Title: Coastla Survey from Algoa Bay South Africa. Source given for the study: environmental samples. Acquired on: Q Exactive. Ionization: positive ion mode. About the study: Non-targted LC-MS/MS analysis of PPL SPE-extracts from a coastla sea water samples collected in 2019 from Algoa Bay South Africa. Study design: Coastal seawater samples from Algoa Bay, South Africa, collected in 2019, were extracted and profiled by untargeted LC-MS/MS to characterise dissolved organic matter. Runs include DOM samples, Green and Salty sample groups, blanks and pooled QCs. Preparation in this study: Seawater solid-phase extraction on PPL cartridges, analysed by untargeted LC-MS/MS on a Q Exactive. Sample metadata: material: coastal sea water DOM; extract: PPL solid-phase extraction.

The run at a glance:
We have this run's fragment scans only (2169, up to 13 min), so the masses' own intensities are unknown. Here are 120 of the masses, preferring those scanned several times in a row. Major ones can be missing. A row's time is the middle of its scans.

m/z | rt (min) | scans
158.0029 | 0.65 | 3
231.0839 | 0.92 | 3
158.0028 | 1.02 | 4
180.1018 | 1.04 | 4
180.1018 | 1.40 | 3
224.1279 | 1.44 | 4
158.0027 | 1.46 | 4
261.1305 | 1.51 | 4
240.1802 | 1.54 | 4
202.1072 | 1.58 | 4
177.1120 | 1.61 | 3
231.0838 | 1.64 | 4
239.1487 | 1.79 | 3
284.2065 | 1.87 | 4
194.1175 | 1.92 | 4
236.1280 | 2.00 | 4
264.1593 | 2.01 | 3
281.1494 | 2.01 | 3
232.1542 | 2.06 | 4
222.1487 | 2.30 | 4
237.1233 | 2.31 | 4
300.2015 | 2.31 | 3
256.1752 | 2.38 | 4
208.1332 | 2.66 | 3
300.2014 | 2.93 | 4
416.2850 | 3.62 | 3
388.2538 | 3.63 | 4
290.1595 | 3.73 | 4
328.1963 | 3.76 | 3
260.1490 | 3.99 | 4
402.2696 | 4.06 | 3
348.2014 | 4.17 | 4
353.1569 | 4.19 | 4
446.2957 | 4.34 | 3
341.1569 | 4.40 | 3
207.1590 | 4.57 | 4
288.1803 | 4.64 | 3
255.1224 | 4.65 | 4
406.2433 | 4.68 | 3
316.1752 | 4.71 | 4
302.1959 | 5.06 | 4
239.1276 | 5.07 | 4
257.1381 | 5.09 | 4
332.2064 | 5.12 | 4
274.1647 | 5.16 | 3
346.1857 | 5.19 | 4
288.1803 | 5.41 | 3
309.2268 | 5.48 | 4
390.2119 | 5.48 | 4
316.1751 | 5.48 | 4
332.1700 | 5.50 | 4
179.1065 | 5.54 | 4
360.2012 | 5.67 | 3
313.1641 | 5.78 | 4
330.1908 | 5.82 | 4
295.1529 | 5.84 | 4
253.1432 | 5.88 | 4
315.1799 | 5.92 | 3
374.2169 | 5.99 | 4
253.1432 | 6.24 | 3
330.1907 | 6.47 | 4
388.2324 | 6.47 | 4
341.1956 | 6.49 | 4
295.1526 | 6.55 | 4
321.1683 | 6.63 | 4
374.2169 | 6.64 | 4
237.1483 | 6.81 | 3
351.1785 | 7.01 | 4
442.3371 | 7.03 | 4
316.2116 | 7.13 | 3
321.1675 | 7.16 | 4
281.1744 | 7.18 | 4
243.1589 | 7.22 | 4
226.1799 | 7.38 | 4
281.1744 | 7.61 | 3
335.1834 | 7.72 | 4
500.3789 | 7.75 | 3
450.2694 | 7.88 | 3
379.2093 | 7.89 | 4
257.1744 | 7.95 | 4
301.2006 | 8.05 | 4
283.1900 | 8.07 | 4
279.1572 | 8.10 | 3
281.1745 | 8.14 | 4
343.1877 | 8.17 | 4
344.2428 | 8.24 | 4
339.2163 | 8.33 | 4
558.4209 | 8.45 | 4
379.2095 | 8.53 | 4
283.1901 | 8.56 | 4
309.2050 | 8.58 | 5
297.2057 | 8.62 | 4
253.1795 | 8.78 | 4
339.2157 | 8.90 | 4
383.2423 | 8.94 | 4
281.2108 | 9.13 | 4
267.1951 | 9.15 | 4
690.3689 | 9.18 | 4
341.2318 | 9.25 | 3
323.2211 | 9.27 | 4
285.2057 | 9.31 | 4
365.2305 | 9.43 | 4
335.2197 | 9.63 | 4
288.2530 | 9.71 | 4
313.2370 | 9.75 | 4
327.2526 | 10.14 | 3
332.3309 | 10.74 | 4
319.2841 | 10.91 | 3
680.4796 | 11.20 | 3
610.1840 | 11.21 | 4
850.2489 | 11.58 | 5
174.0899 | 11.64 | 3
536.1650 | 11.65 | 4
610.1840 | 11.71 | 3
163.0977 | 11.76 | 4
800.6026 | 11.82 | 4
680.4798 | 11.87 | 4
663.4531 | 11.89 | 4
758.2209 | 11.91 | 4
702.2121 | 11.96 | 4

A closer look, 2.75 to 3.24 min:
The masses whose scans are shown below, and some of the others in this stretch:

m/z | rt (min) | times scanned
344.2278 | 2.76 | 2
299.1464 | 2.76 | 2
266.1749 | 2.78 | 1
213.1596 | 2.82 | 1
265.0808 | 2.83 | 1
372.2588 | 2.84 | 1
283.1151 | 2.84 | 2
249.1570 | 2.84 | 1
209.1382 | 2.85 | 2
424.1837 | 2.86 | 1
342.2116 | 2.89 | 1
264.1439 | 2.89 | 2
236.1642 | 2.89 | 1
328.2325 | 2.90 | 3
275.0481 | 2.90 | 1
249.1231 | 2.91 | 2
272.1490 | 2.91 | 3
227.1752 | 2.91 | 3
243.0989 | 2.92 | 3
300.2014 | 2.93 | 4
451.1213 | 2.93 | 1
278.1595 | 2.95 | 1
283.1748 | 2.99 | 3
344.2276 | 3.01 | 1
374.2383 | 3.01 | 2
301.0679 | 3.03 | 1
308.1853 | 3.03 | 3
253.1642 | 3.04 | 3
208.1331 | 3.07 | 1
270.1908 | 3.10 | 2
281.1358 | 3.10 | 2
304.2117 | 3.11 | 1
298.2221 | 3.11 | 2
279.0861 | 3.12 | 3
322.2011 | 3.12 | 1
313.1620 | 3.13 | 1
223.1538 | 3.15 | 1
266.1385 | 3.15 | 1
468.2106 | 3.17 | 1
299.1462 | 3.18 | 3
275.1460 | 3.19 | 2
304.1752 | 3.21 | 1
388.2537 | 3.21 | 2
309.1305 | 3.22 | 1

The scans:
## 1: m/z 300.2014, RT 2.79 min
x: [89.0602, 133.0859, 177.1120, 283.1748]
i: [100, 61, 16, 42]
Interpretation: [M+NH4]+ of C12H26O7: Hexaethylene glycol, OCCOCCOCCOCCOCCOCCO. (p = 0.95). Likely class: Organooxygen compounds.
Peak assignments: m/z 283.1748 C12H27O7+; m/z 133.0859 C6H13O3+ (piece *CCOCCOCCO); m/z 89.0602 C4H9O2+ (piece *CCOCCO)
Chance of each structure for C12H26O7 [M+NH4]+: Hexaethylene glycol, OCCOCCOCCOCCOCCOCCO, p=95%; not listed, p=5%

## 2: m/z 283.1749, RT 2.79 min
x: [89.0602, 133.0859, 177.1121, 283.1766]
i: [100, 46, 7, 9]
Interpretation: Elutes with scan 1, and together they fit one molecule, C12H26O7, as [M+NH4]+ there and [M+H]+ here. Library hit: Hexaethylene glycol; C12H26O7; [M+H]+; OCCOCCOCCOCCOCCOCCO. Belongs to Organooxygen compounds.
Peak assignments: m/z 283.1766 precursor; m/z 177.1121 C8H17O4+ (piece *CCOCCOCCOCCO); m/z 133.0859 C6H13O3+ (piece *CCOCCOCCO); m/z 89.0602 C4H9O2+ (piece *CCOCCO)

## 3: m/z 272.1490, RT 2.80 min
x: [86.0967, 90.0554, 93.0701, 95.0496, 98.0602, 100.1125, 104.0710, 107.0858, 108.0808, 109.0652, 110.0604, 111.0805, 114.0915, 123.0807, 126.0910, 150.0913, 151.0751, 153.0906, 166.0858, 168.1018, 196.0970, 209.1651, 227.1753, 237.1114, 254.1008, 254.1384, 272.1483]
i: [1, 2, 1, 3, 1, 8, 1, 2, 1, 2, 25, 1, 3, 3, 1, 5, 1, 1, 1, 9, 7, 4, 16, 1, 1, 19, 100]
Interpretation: Composition C13H22NO5+; not identified further. (p = 0.98).
Peak assignments: m/z 272.1483 precursor; m/z 254.1384 C13H20NO4+; m/z 196.0970 C10H14NO3+; m/z 168.1018 C9H14NO2+; m/z 166.0858 C9H12NO2+; m/z 153.0906 C9H13O2+; m/z 151.0751 C9H11O2+; m/z 150.0913 C9H12NO+; m/z 126.0910 C7H12NO+; m/z 114.0915 C6H12NO+; m/z 111.0805 C7H11O+; m/z 110.0604 C6H8NO+; m/z 109.0652 C7H9O+; m/z 108.0808 C7H10N+; m/z 107.0858 C8H11+; m/z 104.0710 C4H10NO2+; m/z 100.1125 C6H14N+; m/z 98.0602 C5H8NO+; m/z 95.0496 C6H7O+; m/z 93.0701 C7H9+; m/z 90.0554 C3H8NO2+; m/z 86.0967 C5H12N+

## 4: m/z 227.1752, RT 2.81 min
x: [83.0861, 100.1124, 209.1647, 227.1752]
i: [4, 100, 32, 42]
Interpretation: Composition C12H23N2O2+; not identified further. (p = 1.00).
Peak assignments: m/z 227.1752 precursor; m/z 209.1647 C12H21N2O+; m/z 100.1124 C6H14N+; m/z 83.0861 C6H11+

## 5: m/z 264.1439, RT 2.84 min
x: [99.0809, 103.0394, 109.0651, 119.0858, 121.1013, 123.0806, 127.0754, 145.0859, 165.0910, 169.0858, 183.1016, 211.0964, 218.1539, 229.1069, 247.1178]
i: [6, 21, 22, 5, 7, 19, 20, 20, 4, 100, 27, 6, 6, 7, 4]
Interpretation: Composition C11H22NO6+; not identified further. (p = 0.99).
Peak assignments: m/z 247.1178 C11H19O6+; m/z 229.1069 C11H17O5+; m/z 211.0964 C11H15O4+; m/z 183.1016 C10H15O3+; m/z 169.0858 C9H13O3+; m/z 165.0910 C10H13O2+; m/z 145.0859 C7H13O3+; m/z 127.0754 C7H11O2+; m/z 119.0858 C9H11+; m/z 109.0651 C7H9O+; m/z 103.0394 C4H7O3+; m/z 99.0809 C6H11O+

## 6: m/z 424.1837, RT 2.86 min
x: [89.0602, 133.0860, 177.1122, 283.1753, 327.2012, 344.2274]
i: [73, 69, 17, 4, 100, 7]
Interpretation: Tentatively O=S(=O)(O)OCCOCCOCCOCCOCCOCCOCCO (C14H30O11S, [M+NH4]+). (p = 0.69). Likely class: Organic sulfuric acids and derivatives.
Peak assignments: m/z 327.2012 C14H31O8+; m/z 283.1753 C12H27O7+; m/z 177.1122 C8H17O4+; m/z 133.0860 C6H13O3+; m/z 89.0602 C4H9O2+
Chance of each structure for C14H30O11S [M+NH4]+: O=S(=O)(O)OCCOCCOCCOCCOCCOCCOCCO, p=69%; not listed, p=31%

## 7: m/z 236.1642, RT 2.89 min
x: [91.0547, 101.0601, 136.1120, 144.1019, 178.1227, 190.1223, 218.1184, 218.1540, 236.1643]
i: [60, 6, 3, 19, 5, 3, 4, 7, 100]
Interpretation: Ion C14H22NO2+, likely [M+H]+ of C14H21NO2; structure open. (p = 0.71).
Peak assignments: m/z 236.1643 precursor; m/z 218.1540 C14H20NO+; m/z 190.1223 C12H16NO+; m/z 178.1227 C11H16NO+; m/z 144.1019 C7H14NO2+; m/z 136.1120 C9H14N+; m/z 101.0601 C5H9O2+; m/z 91.0547 C7H7+
Chance of each structure for C14H21NO2 [M+H]+: 5-(1-phenylpropan-2-ylamino)pentanoic acid, CC(Cc1ccccc1)NCCCCC(=O)O, p=18%; 3-methyl-2-(1-phenylpropan-2-ylamino)butanoic acid, CC(Cc1ccccc1)NC(C(=O)O)C(C)C, p=4%; not listed, p=78%

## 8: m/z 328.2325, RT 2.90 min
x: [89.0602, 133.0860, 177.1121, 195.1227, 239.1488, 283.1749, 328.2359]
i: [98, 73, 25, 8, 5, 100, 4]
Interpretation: Tentatively CCOCCOCCOCCOCCOCCOCCO (C14H30O7, [M+NH4]+). (p = 0.63). Likely class: Organooxygen compounds.
Peak assignments: m/z 328.2359 precursor; m/z 283.1749 C12H27O7+; m/z 239.1488 C10H23O6+; m/z 195.1227 C8H19O5+; m/z 177.1121 C8H17O4+; m/z 133.0860 C6H13O3+; m/z 89.0602 C4H9O2+
Chance of each structure for C14H30O7 [M+NH4]+: CCOCCOCCOCCOCCOCCOCCO, p=63%; not listed, p=37%

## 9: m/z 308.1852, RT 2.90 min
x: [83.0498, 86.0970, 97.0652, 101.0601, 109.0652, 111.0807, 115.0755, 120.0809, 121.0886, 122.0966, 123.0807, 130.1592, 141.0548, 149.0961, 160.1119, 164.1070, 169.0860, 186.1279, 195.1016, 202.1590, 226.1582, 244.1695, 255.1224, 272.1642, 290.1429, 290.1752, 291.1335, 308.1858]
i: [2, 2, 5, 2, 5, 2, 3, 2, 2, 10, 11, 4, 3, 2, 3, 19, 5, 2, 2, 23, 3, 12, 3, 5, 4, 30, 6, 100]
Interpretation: Ion C17H26NO4+, likely [M+H]+ of C17H25NO4; structure open. (p = 0.94).
Peak assignments: m/z 308.1858 precursor; m/z 290.1752 C17H24NO3+; m/z 272.1642 C17H22NO2+; m/z 244.1695 C16H22NO+; m/z 202.1590 C14H20N+; m/z 195.1016 C11H15O3+; m/z 186.1279 C13H16N+; m/z 169.0860 C9H13O3+; m/z 164.1070 C10H14NO+; m/z 160.1119 C11H14N+; m/z 149.0961 C10H13O+; m/z 141.0548 C7H9O3+; m/z 130.1592 C8H20N+; m/z 122.0966 C8H12N+; m/z 120.0809 C8H10N+; m/z 115.0755 C6H11O2+; m/z 111.0807 C7H11O+; m/z 109.0652 C7H9O+; m/z 101.0601 C5H9O2+; m/z 97.0652 C6H9O+; m/z 86.0970 C5H12N+; m/z 83.0498 C5H7O+

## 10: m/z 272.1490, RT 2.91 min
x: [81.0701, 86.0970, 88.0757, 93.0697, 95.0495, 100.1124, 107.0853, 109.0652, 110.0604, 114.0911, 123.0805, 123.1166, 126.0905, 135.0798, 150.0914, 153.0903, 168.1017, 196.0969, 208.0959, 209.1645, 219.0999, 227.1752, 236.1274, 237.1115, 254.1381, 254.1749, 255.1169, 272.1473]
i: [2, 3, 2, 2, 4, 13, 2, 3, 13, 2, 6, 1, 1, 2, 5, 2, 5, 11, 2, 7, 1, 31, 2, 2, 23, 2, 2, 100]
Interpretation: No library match. No formula scored well. Neutral losses: H2O to 254.1381. Small ions: 150.0914 C9H12NO+, 114.0911 C6H12NO+, 110.0604 C6H8NO+, 109.0652 C7H9O+, 107.0853 C8H11+, 100.1124 C6H14N+, 95.0495 C6H7O+, 93.0697 C7H9+, 86.0970 C5H12N+, 81.0701 C6H9+.

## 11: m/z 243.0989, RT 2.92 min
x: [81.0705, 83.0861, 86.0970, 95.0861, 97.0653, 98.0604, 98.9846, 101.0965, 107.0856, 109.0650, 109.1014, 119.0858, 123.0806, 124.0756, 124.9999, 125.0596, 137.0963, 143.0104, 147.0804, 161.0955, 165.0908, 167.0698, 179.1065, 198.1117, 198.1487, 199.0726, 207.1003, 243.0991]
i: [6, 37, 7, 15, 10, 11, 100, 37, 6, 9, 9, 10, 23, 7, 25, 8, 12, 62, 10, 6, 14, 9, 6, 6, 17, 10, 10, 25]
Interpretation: Best ion formula, uncertain: C8H20O6P+. (p = 0.65).
Peak assignments: m/z 243.0991 precursor; m/z 199.0726 C6H16O5P+; m/z 143.0104 C2H8O5P+; m/z 125.0596 C7H9O2+; m/z 124.9999 C2H6O4P+; m/z 109.1014 C8H13+; m/z 109.0650 C7H9O+; m/z 107.0856 C8H11+; m/z 101.0965 C6H13O+; m/z 98.9846 H4O4P+; m/z 97.0653 C6H9O+; m/z 95.0861 C7H11+; m/z 83.0861 C6H11+; m/z 81.0705 C6H9+
Chance of each structure for C8H19O6P [M+H]+: 2-butoxyethyl 2-hydroxyethyl hydrogen phosphate, CCCCOCCOP(=O)(O)OCCO, p=43%; not listed, p=57%

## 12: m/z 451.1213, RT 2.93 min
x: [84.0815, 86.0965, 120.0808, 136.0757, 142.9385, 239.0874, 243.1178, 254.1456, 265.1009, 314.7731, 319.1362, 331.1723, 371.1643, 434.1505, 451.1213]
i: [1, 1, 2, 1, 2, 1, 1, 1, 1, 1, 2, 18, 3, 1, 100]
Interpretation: Appears at about the same time as scan 6, and the two masses fit one molecule, C14H30O11S, as [M+NH4]+ there and [M+2Na-H]+ here. Going by this scan only: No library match. No formula scored well. Neutral losses: SO3 to 371.1643. Small ions: 136.0757 C8H10NO+, 120.0808 C8H10N+, 86.0965 C5H12N+.

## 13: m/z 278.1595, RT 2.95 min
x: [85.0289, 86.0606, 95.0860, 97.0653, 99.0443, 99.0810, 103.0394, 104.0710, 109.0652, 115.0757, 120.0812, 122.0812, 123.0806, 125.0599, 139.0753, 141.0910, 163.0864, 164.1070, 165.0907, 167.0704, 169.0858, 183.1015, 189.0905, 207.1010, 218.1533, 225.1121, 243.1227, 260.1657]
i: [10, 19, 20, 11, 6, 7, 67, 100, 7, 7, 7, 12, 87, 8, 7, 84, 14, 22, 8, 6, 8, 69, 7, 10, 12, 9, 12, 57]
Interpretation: Composition C12H24NO6+; not identified further. (p = 0.91).
Peak assignments: m/z 243.1227 C12H19O5+; m/z 225.1121 C12H17O4+; m/z 207.1010 C12H15O3+; m/z 189.0905 C12H13O2+; m/z 183.1015 C10H15O3+; m/z 169.0858 C9H13O3+; m/z 167.0704 C9H11O3+; m/z 165.0907 C10H13O2+; m/z 164.1070 C10H14NO+; m/z 141.0910 C8H13O2+; m/z 139.0753 C8H11O2+; m/z 125.0599 C7H9O2+; m/z 122.0812 C4H12NO3+; m/z 120.0812 C8H10N+; m/z 115.0757 C6H11O2+; m/z 109.0652 C7H9O+; m/z 104.0710 C4H10NO2+; m/z 103.0394 C4H7O3+; m/z 99.0810 C6H11O+; m/z 99.0443 C5H7O2+; m/z 97.0653 C6H9O+; m/z 95.0860 C7H11+; m/z 86.0606 C4H8NO+; m/z 85.0289 C4H5O2+

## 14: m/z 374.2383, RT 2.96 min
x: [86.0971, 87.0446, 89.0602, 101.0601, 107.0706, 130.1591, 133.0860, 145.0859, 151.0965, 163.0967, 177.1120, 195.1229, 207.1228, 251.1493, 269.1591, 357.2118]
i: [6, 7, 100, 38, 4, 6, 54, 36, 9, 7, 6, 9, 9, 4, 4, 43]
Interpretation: Tentatively 1,3-bis[2-[2-(2-hydroxyethoxy)ethoxy]ethoxy]propan-2-ol, OCCOCCOCCOCC(O)COCCOCCOCCO or a related isomer (C15H32O9, [M+NH4]+). (p = 0.50). Likely class: Glycerolipids.
Peak assignments: m/z 357.2118 C15H33O9+; m/z 269.1591 C11H25O7+; m/z 195.1229 C8H19O5+; m/z 177.1120 C8H17O4+; m/z 163.0967 C7H15O4+; m/z 151.0965 C6H15O4+; m/z 145.0859 C7H13O3+; m/z 133.0860 C6H13O3+; m/z 107.0706 C4H11O3+; m/z 101.0601 C5H9O2+; m/z 89.0602 C4H9O2+; m/z 87.0446 C4H7O2+
Chance of each structure for C15H32O9 [M+NH4]+: 1,3-bis[2-[2-(2-hydroxyethoxy)ethoxy]ethoxy]propan-2-ol, OCCOCCOCCOCC(O)COCCOCCOCCO, p=32%; OCCOCCOCC(COCCOCCO)OCCOCCO, p=7%; OCCOCCOCCOCCOCCOCCOCC(O)CO, p=4%; not listed, p=57%

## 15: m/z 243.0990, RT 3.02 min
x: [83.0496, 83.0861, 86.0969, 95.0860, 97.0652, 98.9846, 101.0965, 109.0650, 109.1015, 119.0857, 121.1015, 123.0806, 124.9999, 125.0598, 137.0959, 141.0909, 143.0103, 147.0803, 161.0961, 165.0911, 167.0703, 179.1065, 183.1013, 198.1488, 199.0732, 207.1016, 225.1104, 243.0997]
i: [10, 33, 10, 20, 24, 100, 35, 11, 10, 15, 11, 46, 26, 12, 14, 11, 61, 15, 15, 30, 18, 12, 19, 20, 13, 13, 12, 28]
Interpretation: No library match. No formula scored well. Small ions: 161.0961 C11H13O+, 147.0803 C10H11O+, 141.0909 C8H13O2+, 125.0598 C7H9O2+, 119.0857 C9H11+, 109.1015 C8H13+, 109.0650 C7H9O+, 101.0965 C6H13O+, 97.0652 C6H9O+, 95.0860 C7H11+, 86.0969 C5H12N+, 83.0861 C6H11+, 83.0496 C5H7O+.

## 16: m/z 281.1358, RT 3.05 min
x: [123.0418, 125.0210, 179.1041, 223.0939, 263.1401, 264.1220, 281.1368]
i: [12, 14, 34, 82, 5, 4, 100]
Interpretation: Ion C13H22NaO5+, likely [M+Na]+ of C13H22O5; structure open. (p = 0.83).
Peak assignments: m/z 281.1368 precursor; m/z 223.0939 C10H16NaO4+; m/z 179.1041 C9H16NaO2+; m/z 125.0210 C4H6NaO3+; m/z 123.0418 C5H8NaO2+

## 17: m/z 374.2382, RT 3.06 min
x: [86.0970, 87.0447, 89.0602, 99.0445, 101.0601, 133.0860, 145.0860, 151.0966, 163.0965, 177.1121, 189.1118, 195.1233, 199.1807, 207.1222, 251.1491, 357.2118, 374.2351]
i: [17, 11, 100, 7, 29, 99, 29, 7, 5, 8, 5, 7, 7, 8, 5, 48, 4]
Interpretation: Ion C15H36NO9+, likely [M+NH4]+ of C15H32O9; structure open. (p = 0.98).
Peak assignments: m/z 374.2351 precursor; m/z 357.2118 C15H33O9+; m/z 195.1233 C8H19O5+; m/z 189.1118 C9H17O4+; m/z 177.1121 C8H17O4+; m/z 163.0965 C7H15O4+; m/z 151.0966 C6H15O4+; m/z 145.0860 C7H13O3+; m/z 133.0860 C6H13O3+; m/z 101.0601 C5H9O2+; m/z 99.0445 C5H7O2+; m/z 89.0602 C4H9O2+; m/z 87.0447 C4H7O2+
Chance of each structure for C15H32O9 [M+NH4]+: 1,3-bis[2-[2-(2-hydroxyethoxy)ethoxy]ethoxy]propan-2-ol, OCCOCCOCCOCC(O)COCCOCCOCCO, p=10%; OCCOCCOCCOCCOCC(O)COCCOCCO (in silico), p=5%; not listed, p=85%

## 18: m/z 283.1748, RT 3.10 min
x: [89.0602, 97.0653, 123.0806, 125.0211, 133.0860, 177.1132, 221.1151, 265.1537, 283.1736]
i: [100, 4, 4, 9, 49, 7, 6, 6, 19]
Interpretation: This mass peaks at the same time as that of scan 1, and together they fit one molecule, C12H26O7, as [M+NH4]+ there and [M+H]+ here. [M+H]+ of C12H26O7, probably Hexaethylene glycol, OCCOCCOCCOCCOCCOCCO. (p = 0.79). Likely class: Organooxygen compounds.
Peak assignments: m/z 283.1736 precursor; m/z 177.1132 C8H17O4+ (piece *CCOCCOCCOCCO); m/z 133.0860 C6H13O3+ (piece *CCOCCOCCO); m/z 97.0653 C6H9O+; m/z 89.0602 C4H9O2+ (piece *CCOCCO)
Chance of each structure for C12H26O7 [M+H]+: Hexaethylene glycol, OCCOCCOCCOCCOCCOCCO, p=79%; not listed, p=21%

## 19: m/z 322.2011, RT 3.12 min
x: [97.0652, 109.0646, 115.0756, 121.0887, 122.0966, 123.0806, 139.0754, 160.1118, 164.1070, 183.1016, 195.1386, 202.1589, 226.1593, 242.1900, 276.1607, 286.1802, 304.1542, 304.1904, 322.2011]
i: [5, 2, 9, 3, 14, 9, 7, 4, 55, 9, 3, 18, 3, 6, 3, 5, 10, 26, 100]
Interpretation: Ion C18H28NO4+, likely [M+H]+ of C18H27NO4; structure open. (p = 0.73).
Peak assignments: m/z 322.2011 precursor; m/z 304.1904 C18H26NO3+; m/z 286.1802 C18H24NO2+; m/z 276.1607 C16H22NO3+; m/z 242.1900 C17H24N+; m/z 226.1593 C16H20N+; m/z 202.1589 C14H20N+; m/z 195.1386 C12H19O2+; m/z 183.1016 C10H15O3+; m/z 164.1070 C10H14NO+; m/z 160.1118 C11H14N+; m/z 139.0754 C8H11O2+; m/z 122.0966 C8H12N+; m/z 115.0756 C6H11O2+; m/z 109.0646 C7H9O+; m/z 97.0652 C6H9O+

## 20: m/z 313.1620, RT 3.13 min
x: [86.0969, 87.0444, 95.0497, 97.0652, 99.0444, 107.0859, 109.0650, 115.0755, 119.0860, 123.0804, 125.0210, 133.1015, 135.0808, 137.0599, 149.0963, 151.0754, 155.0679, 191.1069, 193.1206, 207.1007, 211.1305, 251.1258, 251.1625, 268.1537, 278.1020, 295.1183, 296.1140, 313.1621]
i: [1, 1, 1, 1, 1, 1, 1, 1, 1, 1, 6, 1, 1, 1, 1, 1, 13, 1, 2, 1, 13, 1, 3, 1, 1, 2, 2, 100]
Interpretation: Ion C14H26NaO6+, likely [M+Na]+ of C14H26O6; structure open. (p = 0.98).
Peak assignments: m/z 313.1621 precursor; m/z 251.1625 C13H24NaO3+; m/z 251.1258 C12H20NaO4+; m/z 211.1305 C10H20NaO3+; m/z 193.1206 C10H18NaO2+; m/z 191.1069 C12H15O2+; m/z 155.0679 C6H12NaO3+; m/z 151.0754 C9H11O2+; m/z 149.0963 C10H13O+; m/z 137.0599 C8H9O2+; m/z 135.0808 C9H11O+; m/z 133.1015 C10H13+; m/z 125.0210 C4H6NaO3+; m/z 119.0860 C9H11+; m/z 115.0755 C6H11O2+; m/z 109.0650 C7H9O+; m/z 107.0859 C8H11+; m/z 99.0444 C5H7O2+; m/z 97.0652 C6H9O+; m/z 95.0497 C6H7O+; m/z 87.0444 C4H7O2+

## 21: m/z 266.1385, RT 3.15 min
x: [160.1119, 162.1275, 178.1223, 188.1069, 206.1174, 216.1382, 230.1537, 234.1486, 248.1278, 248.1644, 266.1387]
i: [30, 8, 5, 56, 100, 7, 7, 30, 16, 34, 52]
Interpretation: Composition C14H20NO4+; not identified further. (p = 1.00).
Peak assignments: m/z 266.1387 precursor; m/z 248.1278 C14H18NO3+; m/z 206.1174 C12H16NO2+; m/z 188.1069 C12H14NO+; m/z 178.1223 C11H16NO+; m/z 162.1275 C11H16N+; m/z 160.1119 C11H14N+

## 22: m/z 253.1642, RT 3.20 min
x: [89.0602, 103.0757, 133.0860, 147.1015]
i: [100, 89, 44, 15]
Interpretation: Composition C11H25O6+; not identified further. (p = 1.00).
Peak assignments: m/z 147.1015 C7H15O3+; m/z 133.0860 C6H13O3+; m/z 103.0757 C5H11O2+; m/z 89.0602 C4H9O2+

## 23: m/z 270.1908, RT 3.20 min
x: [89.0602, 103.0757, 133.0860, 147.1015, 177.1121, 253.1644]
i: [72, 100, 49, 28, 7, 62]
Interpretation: [M+NH4]+ of C11H24O6: 2,5,8,11,14-Pentaoxahexadecan-16-ol, COCCOCCOCCOCCOCCO. (p = 0.95).
Peak assignments: m/z 253.1644 C11H25O6+; m/z 177.1121 C8H17O4+; m/z 147.1015 C7H15O3+ (piece *CCOCCOCCOC); m/z 133.0860 C6H13O3+; m/z 103.0757 C5H11O2+ (piece *CCOCCOC); m/z 89.0602 C4H9O2+
Chance of each structure for C11H24O6 [M+NH4]+: 2,5,8,11,14-Pentaoxahexadecan-16-ol, COCCOCCOCCOCCOCCO, p=95%; not listed, p=5%

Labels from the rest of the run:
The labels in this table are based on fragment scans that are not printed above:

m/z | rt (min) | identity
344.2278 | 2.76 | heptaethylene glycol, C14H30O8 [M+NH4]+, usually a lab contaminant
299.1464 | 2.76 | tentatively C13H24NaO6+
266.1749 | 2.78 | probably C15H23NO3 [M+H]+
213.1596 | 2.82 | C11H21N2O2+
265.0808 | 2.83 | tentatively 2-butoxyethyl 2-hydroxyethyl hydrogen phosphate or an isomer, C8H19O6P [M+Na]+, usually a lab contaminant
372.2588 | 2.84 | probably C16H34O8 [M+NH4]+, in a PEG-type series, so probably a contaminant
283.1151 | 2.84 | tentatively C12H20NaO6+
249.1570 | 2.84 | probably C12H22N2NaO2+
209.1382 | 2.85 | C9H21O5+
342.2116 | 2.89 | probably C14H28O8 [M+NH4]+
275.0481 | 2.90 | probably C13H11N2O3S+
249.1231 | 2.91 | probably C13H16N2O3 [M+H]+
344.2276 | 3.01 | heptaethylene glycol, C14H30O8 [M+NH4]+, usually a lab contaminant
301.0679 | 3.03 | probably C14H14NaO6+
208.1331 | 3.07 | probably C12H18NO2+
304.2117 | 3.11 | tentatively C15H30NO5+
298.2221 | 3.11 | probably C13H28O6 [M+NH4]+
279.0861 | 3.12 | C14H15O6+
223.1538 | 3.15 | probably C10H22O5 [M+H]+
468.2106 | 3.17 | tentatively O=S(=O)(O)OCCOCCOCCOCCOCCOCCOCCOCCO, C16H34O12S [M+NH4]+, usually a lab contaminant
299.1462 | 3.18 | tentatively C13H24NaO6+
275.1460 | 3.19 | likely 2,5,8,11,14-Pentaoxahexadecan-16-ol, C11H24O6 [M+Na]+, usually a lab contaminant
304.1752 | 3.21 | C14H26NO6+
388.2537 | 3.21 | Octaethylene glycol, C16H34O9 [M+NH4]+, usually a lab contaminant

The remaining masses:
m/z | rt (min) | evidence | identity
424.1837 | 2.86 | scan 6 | tentatively O=S(=O)(O)OCCOCCOCCOCCOCCOCCOCCO, C14H30O11S [M+NH4]+, usually a lab contaminant
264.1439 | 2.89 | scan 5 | C11H22NO6+
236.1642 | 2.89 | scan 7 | probably C14H21NO2 [M+H]+
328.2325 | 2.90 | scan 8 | tentatively CCOCCOCCOCCOCCOCCOCCO, C14H30O7 [M+NH4]+, usually a lab contaminant
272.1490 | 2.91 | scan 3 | C13H22NO5+
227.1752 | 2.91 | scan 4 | C12H23N2O2+
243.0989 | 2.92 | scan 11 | tentatively C8H20O6P+
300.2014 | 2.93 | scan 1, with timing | probably [M+NH4]+ of the molecule that gives 283.1748 (putatively Hexaethylene glycol), usually a lab contaminant
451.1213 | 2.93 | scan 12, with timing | probably [M+2Na-H]+ of the molecule that gives 424.1837 (tentatively O=S(=O)(O)OCCOCCOCCOCCOCCOCCOCCO), usually a lab contaminant
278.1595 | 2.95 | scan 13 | C12H24NO6+
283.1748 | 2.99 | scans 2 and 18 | putatively Hexaethylene glycol, C12H26O7 [M+H]+, usually a lab contaminant
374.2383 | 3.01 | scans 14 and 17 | tentatively 1,3-bis[2-[2-(2-hydroxyethoxy)ethoxy]ethoxy]propan-2-ol or an isomer, C15H32O9 [M+NH4]+, usually a lab contaminant
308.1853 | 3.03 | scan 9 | probably C17H25NO4 [M+H]+
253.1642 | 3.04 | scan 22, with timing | probably [M+H]+ of the molecule that gives 270.1908 (2,5,8,11,14-Pentaoxahexadecan-16-ol), usually a lab contaminant
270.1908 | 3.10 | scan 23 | 2,5,8,11,14-Pentaoxahexadecan-16-ol, C11H24O6 [M+NH4]+, usually a lab contaminant
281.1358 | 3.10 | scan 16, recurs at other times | probably C13H22O5 [M+Na]+ (perhaps background, or a peak's tail)
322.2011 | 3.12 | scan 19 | probably C18H27NO4 [M+H]+
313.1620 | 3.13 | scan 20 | probably C14H26O6 [M+Na]+
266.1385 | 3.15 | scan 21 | C14H20NO4+
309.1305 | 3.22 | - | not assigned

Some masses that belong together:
- At 2.86 min, 2 masses probably come from one molecule, tentatively O=S(=O)(O)OCCOCCOCCOCCOCCOCCOCCO (C14H30O11S), usually a lab contaminant: 424.1837 [M+NH4]+ and 451.1213 [M+2Na-H]+.
- At 2.99 min, 2 masses probably come from one molecule, putatively Hexaethylene glycol (C12H26O7), usually a lab contaminant: 283.1748 [M+H]+ and 300.2014 [M+NH4]+.
- At 3.10 min, 2 masses probably come from one molecule, 2,5,8,11,14-Pentaoxahexadecan-16-ol (C11H24O6), usually a lab contaminant: 270.1908 [M+NH4]+ and 253.1642 [M+H]+.